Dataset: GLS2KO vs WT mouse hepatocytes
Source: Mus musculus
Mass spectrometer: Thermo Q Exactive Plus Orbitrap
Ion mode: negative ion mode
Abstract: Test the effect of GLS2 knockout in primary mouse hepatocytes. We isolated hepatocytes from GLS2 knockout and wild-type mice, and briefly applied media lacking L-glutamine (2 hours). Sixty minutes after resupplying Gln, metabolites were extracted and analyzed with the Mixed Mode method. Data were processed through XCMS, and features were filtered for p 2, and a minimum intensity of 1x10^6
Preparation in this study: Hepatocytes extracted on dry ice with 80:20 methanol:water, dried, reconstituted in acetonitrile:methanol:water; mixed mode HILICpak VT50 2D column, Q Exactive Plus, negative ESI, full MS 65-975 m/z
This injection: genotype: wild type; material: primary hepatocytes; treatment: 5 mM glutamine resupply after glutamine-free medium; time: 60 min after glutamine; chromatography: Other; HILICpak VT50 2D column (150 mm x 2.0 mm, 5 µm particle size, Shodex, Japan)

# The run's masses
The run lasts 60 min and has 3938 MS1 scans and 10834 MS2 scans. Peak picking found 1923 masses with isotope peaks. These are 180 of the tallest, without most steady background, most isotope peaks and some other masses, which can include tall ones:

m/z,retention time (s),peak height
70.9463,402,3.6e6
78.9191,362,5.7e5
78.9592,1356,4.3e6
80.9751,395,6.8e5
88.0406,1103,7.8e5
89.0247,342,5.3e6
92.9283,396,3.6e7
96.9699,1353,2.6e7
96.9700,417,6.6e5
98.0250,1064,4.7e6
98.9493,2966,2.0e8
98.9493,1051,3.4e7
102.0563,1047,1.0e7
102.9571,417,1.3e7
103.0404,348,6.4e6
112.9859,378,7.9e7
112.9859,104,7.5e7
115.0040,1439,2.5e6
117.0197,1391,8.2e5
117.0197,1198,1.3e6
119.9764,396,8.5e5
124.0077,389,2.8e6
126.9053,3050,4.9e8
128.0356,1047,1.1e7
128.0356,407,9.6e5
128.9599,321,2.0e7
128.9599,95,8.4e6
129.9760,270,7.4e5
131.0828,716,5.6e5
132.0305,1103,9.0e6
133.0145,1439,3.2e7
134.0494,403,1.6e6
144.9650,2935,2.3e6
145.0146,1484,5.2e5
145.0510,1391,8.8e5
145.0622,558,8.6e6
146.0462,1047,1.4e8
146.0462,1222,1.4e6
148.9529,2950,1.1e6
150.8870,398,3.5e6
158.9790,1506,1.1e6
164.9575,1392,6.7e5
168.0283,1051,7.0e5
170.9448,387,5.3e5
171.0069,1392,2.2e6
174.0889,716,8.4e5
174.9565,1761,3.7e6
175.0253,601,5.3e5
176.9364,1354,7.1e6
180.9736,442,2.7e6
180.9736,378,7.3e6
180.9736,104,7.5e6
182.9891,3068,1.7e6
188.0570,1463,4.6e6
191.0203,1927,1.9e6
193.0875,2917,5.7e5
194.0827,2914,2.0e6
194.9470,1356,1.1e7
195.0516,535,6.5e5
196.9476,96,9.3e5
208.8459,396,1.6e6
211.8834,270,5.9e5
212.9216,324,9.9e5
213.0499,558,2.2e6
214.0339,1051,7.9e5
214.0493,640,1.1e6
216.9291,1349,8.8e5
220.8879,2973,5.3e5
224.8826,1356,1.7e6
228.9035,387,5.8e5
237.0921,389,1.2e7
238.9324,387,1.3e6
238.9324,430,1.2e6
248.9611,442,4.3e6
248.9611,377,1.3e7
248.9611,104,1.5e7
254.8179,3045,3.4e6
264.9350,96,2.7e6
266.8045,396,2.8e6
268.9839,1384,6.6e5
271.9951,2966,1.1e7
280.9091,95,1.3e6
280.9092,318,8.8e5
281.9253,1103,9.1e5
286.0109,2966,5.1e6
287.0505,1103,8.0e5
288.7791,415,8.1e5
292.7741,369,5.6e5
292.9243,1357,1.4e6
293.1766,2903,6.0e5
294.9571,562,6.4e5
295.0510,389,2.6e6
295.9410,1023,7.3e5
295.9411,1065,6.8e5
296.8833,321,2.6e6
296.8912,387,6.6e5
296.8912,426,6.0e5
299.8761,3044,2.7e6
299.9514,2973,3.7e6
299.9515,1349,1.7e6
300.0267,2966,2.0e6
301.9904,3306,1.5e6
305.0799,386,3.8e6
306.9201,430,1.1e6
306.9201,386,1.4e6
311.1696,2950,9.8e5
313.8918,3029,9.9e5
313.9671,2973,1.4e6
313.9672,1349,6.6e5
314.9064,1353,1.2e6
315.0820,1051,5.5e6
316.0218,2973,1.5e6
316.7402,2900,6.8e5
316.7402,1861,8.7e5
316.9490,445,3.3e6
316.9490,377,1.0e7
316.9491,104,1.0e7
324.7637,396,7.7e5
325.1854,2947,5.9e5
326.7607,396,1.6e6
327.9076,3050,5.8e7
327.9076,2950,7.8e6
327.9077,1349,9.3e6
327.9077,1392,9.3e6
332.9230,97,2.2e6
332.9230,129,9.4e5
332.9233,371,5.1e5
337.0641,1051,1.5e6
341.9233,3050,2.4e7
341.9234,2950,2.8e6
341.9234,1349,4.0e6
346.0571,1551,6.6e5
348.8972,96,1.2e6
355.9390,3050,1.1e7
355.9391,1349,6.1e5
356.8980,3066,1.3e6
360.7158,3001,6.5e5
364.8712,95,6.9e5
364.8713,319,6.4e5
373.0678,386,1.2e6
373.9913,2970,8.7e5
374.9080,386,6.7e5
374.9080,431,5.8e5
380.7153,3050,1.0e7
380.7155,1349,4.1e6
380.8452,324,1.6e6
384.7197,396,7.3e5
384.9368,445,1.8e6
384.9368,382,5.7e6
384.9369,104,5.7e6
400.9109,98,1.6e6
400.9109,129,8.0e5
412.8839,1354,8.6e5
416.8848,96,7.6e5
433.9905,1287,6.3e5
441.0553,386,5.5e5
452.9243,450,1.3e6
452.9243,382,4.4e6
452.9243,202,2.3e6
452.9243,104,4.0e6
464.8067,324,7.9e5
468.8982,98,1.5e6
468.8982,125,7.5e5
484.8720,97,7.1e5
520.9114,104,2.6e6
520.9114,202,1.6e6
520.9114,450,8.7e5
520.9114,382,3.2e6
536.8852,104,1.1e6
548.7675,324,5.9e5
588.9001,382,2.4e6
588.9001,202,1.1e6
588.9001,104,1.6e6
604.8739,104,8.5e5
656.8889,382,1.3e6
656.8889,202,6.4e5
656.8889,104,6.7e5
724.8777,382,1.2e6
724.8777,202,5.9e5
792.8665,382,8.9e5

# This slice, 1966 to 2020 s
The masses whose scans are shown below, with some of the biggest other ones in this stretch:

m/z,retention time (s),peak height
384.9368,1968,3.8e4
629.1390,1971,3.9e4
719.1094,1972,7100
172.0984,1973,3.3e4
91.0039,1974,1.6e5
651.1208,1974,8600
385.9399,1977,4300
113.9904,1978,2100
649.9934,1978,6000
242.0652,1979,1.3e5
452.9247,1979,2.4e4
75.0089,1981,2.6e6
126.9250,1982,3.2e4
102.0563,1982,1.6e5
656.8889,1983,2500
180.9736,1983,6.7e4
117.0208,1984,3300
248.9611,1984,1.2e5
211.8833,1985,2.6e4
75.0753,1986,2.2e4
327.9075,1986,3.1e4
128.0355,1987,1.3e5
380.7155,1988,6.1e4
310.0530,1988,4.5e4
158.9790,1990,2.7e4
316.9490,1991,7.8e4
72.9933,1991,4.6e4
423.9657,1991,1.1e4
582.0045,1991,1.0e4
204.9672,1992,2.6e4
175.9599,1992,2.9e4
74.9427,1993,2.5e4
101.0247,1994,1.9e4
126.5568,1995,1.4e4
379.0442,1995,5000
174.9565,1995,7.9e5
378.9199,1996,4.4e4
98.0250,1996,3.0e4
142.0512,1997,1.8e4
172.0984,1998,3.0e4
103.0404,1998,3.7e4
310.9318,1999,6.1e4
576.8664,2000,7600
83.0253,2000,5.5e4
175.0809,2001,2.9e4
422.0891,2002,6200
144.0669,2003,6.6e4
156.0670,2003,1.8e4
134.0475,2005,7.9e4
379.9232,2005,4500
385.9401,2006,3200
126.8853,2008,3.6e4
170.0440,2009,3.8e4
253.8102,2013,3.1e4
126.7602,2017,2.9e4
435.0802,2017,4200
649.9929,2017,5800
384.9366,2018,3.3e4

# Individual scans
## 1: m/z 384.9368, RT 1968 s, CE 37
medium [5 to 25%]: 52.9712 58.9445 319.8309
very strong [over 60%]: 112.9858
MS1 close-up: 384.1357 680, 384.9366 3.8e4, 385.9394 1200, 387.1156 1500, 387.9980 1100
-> Likely inorganic or metal-containing ion.

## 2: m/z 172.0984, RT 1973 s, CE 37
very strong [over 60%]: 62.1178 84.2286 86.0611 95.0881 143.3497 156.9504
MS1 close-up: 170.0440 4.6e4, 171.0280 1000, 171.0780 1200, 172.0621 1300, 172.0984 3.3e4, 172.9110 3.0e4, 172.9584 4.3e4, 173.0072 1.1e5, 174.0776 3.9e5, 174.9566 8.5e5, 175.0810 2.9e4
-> Ion C8H14NO3-, likely [M-H]- of C8H15NO3; structure open. Some main peaks are unassigned, so the spectrum may be mixed.

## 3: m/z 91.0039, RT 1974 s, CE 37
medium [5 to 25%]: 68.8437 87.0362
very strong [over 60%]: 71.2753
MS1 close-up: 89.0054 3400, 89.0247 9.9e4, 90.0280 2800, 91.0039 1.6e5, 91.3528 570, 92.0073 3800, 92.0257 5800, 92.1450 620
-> Best ion formula, uncertain: C2H3O4-. This scan alone may not settle the call. Some main peaks are unassigned, so the spectrum may be mixed.

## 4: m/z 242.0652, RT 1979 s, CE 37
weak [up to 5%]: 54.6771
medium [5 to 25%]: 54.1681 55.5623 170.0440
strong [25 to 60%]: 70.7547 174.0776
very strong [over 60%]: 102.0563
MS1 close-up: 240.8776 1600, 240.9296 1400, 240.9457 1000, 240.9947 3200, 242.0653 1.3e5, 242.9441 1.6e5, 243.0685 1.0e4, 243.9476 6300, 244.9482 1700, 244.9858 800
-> Ion C8H13NNaO6-, likely [M-H+HCOONa]- of C7H13NO4; structure open. Likely class: Carboxylic acids and derivatives. Another ion of the same compound would help confirm this.

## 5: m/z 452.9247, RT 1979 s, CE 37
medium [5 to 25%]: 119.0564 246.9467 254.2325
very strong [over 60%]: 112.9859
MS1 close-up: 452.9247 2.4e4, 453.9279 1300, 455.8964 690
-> Likely inorganic or metal-containing ion.

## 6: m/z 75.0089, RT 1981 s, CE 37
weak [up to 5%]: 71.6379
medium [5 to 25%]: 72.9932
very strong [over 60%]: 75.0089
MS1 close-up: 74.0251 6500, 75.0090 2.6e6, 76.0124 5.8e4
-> The ion is C2H3O3-. Possibly formed in the source.

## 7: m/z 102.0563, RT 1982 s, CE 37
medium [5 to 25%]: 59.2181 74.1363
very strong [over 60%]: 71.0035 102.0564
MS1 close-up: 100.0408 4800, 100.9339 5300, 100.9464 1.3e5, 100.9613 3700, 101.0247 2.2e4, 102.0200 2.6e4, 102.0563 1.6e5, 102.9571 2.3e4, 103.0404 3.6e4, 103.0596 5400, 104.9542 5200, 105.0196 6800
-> The ion is C4H8NO2-. This scan alone may not settle the call. Some main peaks are unassigned, so the spectrum may be mixed.

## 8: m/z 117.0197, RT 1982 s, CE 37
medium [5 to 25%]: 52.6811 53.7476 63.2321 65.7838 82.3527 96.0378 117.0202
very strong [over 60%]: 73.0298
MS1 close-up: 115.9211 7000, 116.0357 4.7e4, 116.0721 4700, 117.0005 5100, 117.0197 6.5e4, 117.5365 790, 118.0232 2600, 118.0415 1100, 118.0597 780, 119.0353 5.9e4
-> Neutral losses: CO2 to 73.0298. The ion is C4H5O4-. This scan alone may not settle the call.

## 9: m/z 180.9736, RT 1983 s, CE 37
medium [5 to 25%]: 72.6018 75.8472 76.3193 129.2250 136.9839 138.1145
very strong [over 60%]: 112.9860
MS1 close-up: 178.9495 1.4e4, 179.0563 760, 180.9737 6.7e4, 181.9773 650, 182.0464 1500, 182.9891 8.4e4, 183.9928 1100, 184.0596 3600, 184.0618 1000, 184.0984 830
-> Neutral losses: CO2 to 136.9839. Likely Trifluoroacetic acid, O=C(O)C(F)(F)F (C2HF3O2, [M-H+HCOONa]-). Another ion of the same compound would help confirm this.

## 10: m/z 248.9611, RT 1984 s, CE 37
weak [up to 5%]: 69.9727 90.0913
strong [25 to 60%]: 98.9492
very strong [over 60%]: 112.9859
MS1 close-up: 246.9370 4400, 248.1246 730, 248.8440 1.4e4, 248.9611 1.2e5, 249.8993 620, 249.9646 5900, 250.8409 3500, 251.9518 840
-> Likely inorganic or metal-containing ion.

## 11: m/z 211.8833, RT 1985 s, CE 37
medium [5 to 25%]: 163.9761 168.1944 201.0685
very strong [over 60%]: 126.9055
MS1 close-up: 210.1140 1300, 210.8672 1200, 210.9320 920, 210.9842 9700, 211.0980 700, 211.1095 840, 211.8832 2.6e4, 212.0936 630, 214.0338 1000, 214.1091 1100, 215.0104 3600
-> Likely inorganic or metal-containing ion.

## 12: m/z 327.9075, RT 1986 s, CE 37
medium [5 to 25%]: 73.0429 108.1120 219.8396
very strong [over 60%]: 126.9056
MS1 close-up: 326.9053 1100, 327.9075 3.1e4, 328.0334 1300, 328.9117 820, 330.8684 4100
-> Likely inorganic or metal-containing ion.

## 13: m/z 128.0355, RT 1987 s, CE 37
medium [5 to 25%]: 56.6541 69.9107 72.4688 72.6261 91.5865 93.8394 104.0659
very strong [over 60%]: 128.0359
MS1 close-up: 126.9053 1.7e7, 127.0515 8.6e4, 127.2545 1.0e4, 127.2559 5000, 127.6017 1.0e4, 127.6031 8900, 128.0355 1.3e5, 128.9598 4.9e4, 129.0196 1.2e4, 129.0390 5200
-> The ion is C5H6NO3-. This scan alone may not settle the call.

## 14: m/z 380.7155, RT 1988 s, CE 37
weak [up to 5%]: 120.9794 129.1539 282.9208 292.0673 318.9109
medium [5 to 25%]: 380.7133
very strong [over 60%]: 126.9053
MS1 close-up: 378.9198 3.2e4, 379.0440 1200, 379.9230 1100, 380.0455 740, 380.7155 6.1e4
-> Likely inorganic or metal-containing ion.

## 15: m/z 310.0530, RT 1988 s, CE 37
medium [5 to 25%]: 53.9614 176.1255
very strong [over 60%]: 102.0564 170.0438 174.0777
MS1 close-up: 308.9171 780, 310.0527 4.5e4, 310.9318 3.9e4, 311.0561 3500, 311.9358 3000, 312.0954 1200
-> Formula candidates: C8H12N3O10- 0.15.

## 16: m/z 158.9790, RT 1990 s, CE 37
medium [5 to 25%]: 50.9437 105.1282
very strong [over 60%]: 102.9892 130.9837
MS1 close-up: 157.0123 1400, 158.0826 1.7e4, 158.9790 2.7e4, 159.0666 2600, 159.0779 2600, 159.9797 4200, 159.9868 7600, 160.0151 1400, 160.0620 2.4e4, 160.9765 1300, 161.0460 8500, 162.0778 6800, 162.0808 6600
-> Probably not a sample metabolite as such: magnesium adduct ion, MgC3H3O6-. This scan alone may not settle the call.

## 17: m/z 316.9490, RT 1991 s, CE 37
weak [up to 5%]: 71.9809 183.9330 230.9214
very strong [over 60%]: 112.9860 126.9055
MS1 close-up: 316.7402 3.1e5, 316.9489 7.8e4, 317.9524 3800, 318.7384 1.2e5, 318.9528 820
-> Likely inorganic or metal-containing ion. The spectrum may be mixed.

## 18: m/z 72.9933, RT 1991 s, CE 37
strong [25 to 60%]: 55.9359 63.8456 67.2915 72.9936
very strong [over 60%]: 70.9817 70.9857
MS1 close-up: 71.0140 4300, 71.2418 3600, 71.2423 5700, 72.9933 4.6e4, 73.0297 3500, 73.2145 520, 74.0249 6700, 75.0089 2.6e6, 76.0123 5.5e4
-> The ion is C2HO3-. Some main peaks are unassigned, so the spectrum may be mixed.

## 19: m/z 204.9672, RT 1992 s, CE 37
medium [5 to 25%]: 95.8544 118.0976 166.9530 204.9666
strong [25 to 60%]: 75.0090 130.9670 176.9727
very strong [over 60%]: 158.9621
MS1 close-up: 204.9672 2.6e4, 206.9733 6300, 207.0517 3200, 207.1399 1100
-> Likely inorganic or metal-containing ion.

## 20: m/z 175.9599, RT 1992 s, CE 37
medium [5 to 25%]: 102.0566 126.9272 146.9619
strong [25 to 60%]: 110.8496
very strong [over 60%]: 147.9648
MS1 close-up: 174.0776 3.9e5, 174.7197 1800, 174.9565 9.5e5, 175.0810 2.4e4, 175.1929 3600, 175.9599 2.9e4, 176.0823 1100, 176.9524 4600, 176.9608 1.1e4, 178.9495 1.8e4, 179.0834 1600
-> Likely inorganic or metal-containing ion.

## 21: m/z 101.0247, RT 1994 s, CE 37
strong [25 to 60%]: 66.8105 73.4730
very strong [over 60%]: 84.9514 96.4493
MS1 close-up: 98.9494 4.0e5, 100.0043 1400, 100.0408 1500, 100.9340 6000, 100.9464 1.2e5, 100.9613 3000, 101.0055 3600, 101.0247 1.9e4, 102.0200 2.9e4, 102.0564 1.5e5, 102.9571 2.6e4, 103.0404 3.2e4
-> Best ion formula, uncertain: C4H5O3-. This scan alone may not settle the call. The spectrum may be mixed.

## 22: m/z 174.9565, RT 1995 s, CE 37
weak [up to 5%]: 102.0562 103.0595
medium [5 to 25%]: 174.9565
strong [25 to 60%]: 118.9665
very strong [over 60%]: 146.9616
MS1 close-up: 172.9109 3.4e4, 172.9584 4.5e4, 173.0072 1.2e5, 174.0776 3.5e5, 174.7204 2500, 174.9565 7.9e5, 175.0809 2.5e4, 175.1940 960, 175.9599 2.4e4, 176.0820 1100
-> Likely inorganic or metal-containing ion.

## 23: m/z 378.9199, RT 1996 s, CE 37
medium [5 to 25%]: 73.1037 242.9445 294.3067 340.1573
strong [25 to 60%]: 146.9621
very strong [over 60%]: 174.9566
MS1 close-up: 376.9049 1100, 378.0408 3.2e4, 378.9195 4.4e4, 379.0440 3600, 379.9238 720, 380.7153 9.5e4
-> Likely inorganic or metal-containing ion.

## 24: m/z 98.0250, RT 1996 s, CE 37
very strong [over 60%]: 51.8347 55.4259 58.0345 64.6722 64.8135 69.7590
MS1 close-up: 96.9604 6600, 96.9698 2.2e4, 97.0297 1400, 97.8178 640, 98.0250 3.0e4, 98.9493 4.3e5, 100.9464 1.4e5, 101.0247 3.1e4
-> Best ion formula, uncertain: C4H4NO2-. Another ion of the same compound would help confirm this. Some main peaks are unassigned, so the spectrum may be mixed.

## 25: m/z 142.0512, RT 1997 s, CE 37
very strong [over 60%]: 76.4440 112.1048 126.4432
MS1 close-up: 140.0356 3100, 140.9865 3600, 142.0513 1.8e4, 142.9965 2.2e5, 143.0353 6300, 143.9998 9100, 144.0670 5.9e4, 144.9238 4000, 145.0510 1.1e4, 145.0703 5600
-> Best ion formula, uncertain: C6H8NO3-. Another ion of the same compound would help confirm this. Some main peaks are unassigned, so the spectrum may be mixed.

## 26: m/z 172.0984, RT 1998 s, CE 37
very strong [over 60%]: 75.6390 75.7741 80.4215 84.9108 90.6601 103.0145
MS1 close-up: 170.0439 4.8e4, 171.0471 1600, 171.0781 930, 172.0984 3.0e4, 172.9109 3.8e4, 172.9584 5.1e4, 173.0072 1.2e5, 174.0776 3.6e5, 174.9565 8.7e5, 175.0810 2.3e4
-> The ion is C8H14NO3-. This scan alone may not settle the call. Some main peaks are unassigned, so the spectrum may be mixed.

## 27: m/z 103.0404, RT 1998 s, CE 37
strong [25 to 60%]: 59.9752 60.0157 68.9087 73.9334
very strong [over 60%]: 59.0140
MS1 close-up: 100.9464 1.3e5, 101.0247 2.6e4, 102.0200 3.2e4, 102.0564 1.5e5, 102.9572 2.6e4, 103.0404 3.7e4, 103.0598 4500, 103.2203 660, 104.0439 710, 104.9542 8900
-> The ion is C4H7O3-. Some main peaks are unassigned, so the spectrum may be mixed.

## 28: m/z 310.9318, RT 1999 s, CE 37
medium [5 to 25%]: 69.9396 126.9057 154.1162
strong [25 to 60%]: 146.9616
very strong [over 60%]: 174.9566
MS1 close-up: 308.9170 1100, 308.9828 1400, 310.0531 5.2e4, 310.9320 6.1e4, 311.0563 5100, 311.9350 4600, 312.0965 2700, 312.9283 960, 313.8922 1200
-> Likely inorganic or metal-containing ion. This scan alone may not settle the call.

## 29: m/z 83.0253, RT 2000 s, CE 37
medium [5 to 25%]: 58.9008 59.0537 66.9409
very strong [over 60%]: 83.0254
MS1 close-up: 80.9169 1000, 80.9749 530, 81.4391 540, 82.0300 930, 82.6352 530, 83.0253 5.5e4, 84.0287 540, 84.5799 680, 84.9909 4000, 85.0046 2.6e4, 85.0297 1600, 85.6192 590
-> The ion is C3H3N2O-.

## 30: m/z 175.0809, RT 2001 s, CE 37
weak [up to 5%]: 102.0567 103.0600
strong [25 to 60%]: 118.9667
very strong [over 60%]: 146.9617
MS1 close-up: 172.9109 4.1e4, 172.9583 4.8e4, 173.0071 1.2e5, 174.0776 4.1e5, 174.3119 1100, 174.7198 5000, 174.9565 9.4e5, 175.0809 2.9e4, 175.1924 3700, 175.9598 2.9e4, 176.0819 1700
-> The ion is C7H12NO4-. What was isolated is the M+1 isotope of that ion. The spectrum may be mixed.

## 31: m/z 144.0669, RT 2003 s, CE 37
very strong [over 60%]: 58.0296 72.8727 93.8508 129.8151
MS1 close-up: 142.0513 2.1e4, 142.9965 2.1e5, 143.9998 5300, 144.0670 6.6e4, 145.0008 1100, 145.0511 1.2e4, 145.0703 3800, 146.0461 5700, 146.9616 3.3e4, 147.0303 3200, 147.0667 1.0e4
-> The ion is C6H10NO3-. This scan alone may not settle the call. Some main peaks are unassigned, so the spectrum may be mixed.

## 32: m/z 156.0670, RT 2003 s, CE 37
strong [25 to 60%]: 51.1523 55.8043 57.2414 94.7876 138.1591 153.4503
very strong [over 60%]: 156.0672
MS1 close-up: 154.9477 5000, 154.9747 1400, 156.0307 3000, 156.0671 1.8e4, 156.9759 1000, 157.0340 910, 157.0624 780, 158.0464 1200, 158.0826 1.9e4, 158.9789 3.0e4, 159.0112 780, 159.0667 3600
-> The ion is C7H10NO3-. Another ion of the same compound would help confirm this. Some main peaks are unassigned, so the spectrum may be mixed.

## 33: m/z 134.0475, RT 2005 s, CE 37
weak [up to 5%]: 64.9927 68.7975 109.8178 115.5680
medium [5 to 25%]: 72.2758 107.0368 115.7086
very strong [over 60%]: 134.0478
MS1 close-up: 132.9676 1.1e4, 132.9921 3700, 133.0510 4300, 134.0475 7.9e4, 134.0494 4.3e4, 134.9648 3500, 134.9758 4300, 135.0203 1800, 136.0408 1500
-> Neutral losses: HCN to 107.0368. The ion is C5H4N5-. This scan alone may not settle the call.

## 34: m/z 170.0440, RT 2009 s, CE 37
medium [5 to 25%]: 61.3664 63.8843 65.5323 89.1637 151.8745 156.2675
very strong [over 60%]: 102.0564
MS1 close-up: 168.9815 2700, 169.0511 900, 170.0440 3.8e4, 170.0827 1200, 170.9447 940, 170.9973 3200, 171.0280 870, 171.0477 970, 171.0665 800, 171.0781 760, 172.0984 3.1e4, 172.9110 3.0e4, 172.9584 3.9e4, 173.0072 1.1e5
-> Best ion formula, uncertain: C5H9NNaO4-. Another ion of the same compound would help confirm this.

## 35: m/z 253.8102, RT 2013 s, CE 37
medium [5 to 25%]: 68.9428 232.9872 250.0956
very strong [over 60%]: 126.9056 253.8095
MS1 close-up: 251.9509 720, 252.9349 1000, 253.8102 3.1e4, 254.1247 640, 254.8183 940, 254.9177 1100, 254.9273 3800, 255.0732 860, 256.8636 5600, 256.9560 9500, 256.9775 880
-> Likely inorganic or metal-containing ion.

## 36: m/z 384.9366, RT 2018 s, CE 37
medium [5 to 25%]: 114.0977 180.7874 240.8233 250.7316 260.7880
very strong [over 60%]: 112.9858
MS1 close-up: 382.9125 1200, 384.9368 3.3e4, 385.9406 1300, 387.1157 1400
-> Likely inorganic or metal-containing ion.

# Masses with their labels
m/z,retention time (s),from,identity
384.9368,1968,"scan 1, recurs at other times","probably an inorganic or metal-containing ion (perhaps background, or a peak's tail)"
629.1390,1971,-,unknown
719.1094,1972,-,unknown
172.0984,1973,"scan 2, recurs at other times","probably C8H15NO3 [M-H]- (the spectrum may be mixed) (perhaps background, or a peak's tail)"
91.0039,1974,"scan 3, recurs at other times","tentatively C2H3O4- (the spectrum may be mixed) (perhaps background, or a peak's tail)"
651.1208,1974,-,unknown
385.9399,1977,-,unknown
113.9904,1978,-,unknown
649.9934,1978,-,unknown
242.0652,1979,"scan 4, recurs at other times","probably C7H13NO4 [M-H+HCOONa]- (perhaps background, or a peak's tail)"
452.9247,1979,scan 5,probably an inorganic or metal-containing ion
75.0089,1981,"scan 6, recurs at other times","probably C2H3O3- (perhaps background, or a peak's tail)"
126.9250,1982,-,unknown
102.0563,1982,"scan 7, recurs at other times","probably C4H8NO2- (the spectrum may be mixed) (perhaps background, or a peak's tail)"
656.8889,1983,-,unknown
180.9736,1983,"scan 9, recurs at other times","likely Trifluoroacetic acid, C2HF3O2 [M-H+HCOONa]-, usually a lab contaminant (perhaps background, or a peak's tail)"
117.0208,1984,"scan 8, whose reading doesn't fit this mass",unknown
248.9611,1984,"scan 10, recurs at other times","probably an inorganic or metal-containing ion (perhaps background, or a peak's tail)"
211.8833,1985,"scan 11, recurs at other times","probably an inorganic or metal-containing ion (perhaps background, or a peak's tail)"
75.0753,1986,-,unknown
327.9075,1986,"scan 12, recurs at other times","probably an inorganic or metal-containing ion (perhaps background, or a peak's tail)"
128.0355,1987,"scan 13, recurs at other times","probably C5H6NO3- (perhaps background, or a peak's tail)"
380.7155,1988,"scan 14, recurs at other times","probably an inorganic or metal-containing ion (perhaps background, or a peak's tail)"
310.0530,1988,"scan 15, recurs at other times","unknown (perhaps background, or a peak's tail)"
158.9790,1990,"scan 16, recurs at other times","probably a magnesium adduct ion (perhaps background, or a peak's tail)"
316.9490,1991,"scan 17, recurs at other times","probably an inorganic or metal-containing ion (perhaps background, or a peak's tail)"
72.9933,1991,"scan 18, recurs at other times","probably C2HO3- (the spectrum may be mixed) (perhaps background, or a peak's tail)"
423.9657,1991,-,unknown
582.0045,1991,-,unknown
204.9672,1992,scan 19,probably an inorganic or metal-containing ion
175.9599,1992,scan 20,probably an inorganic or metal-containing ion
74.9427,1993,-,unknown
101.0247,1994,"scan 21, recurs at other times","tentatively C4H5O3- (the spectrum may be mixed) (perhaps background, or a peak's tail)"
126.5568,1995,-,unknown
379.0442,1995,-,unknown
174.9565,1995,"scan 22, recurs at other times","probably an inorganic or metal-containing ion (perhaps background, or a peak's tail)"
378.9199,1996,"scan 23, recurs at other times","probably an inorganic or metal-containing ion (perhaps background, or a peak's tail)"
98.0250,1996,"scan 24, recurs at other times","tentatively C4H4NO2- (the spectrum may be mixed) (perhaps background, or a peak's tail)"
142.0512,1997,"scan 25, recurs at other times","tentatively C6H8NO3- (the spectrum may be mixed) (perhaps background, or a peak's tail)"
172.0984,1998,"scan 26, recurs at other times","probably C8H14NO3- (the spectrum may be mixed) (perhaps background, or a peak's tail)"
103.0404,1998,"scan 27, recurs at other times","probably C4H7O3- (the spectrum may be mixed) (perhaps background, or a peak's tail)"
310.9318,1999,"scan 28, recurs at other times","probably an inorganic or metal-containing ion (perhaps background, or a peak's tail)"
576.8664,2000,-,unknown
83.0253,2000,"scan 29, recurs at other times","probably C3H3N2O- (perhaps background, or a peak's tail)"
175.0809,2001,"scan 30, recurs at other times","perhaps an isotope peak of C7H12NO4- (perhaps background, or a peak's tail)"
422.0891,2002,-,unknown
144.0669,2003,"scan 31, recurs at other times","probably C6H10NO3- (the spectrum may be mixed) (perhaps background, or a peak's tail)"
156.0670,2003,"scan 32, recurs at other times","probably C7H10NO3- (the spectrum may be mixed) (perhaps background, or a peak's tail)"
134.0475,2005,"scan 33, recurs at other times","probably C5H4N5- (perhaps background, or a peak's tail)"
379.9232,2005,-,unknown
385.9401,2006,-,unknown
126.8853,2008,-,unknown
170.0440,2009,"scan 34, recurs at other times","tentatively C5H9NNaO4- (perhaps background, or a peak's tail)"
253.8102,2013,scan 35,probably an inorganic or metal-containing ion
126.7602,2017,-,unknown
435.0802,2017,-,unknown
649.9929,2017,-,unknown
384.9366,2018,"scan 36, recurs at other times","probably an inorganic or metal-containing ion (perhaps background, or a peak's tail)"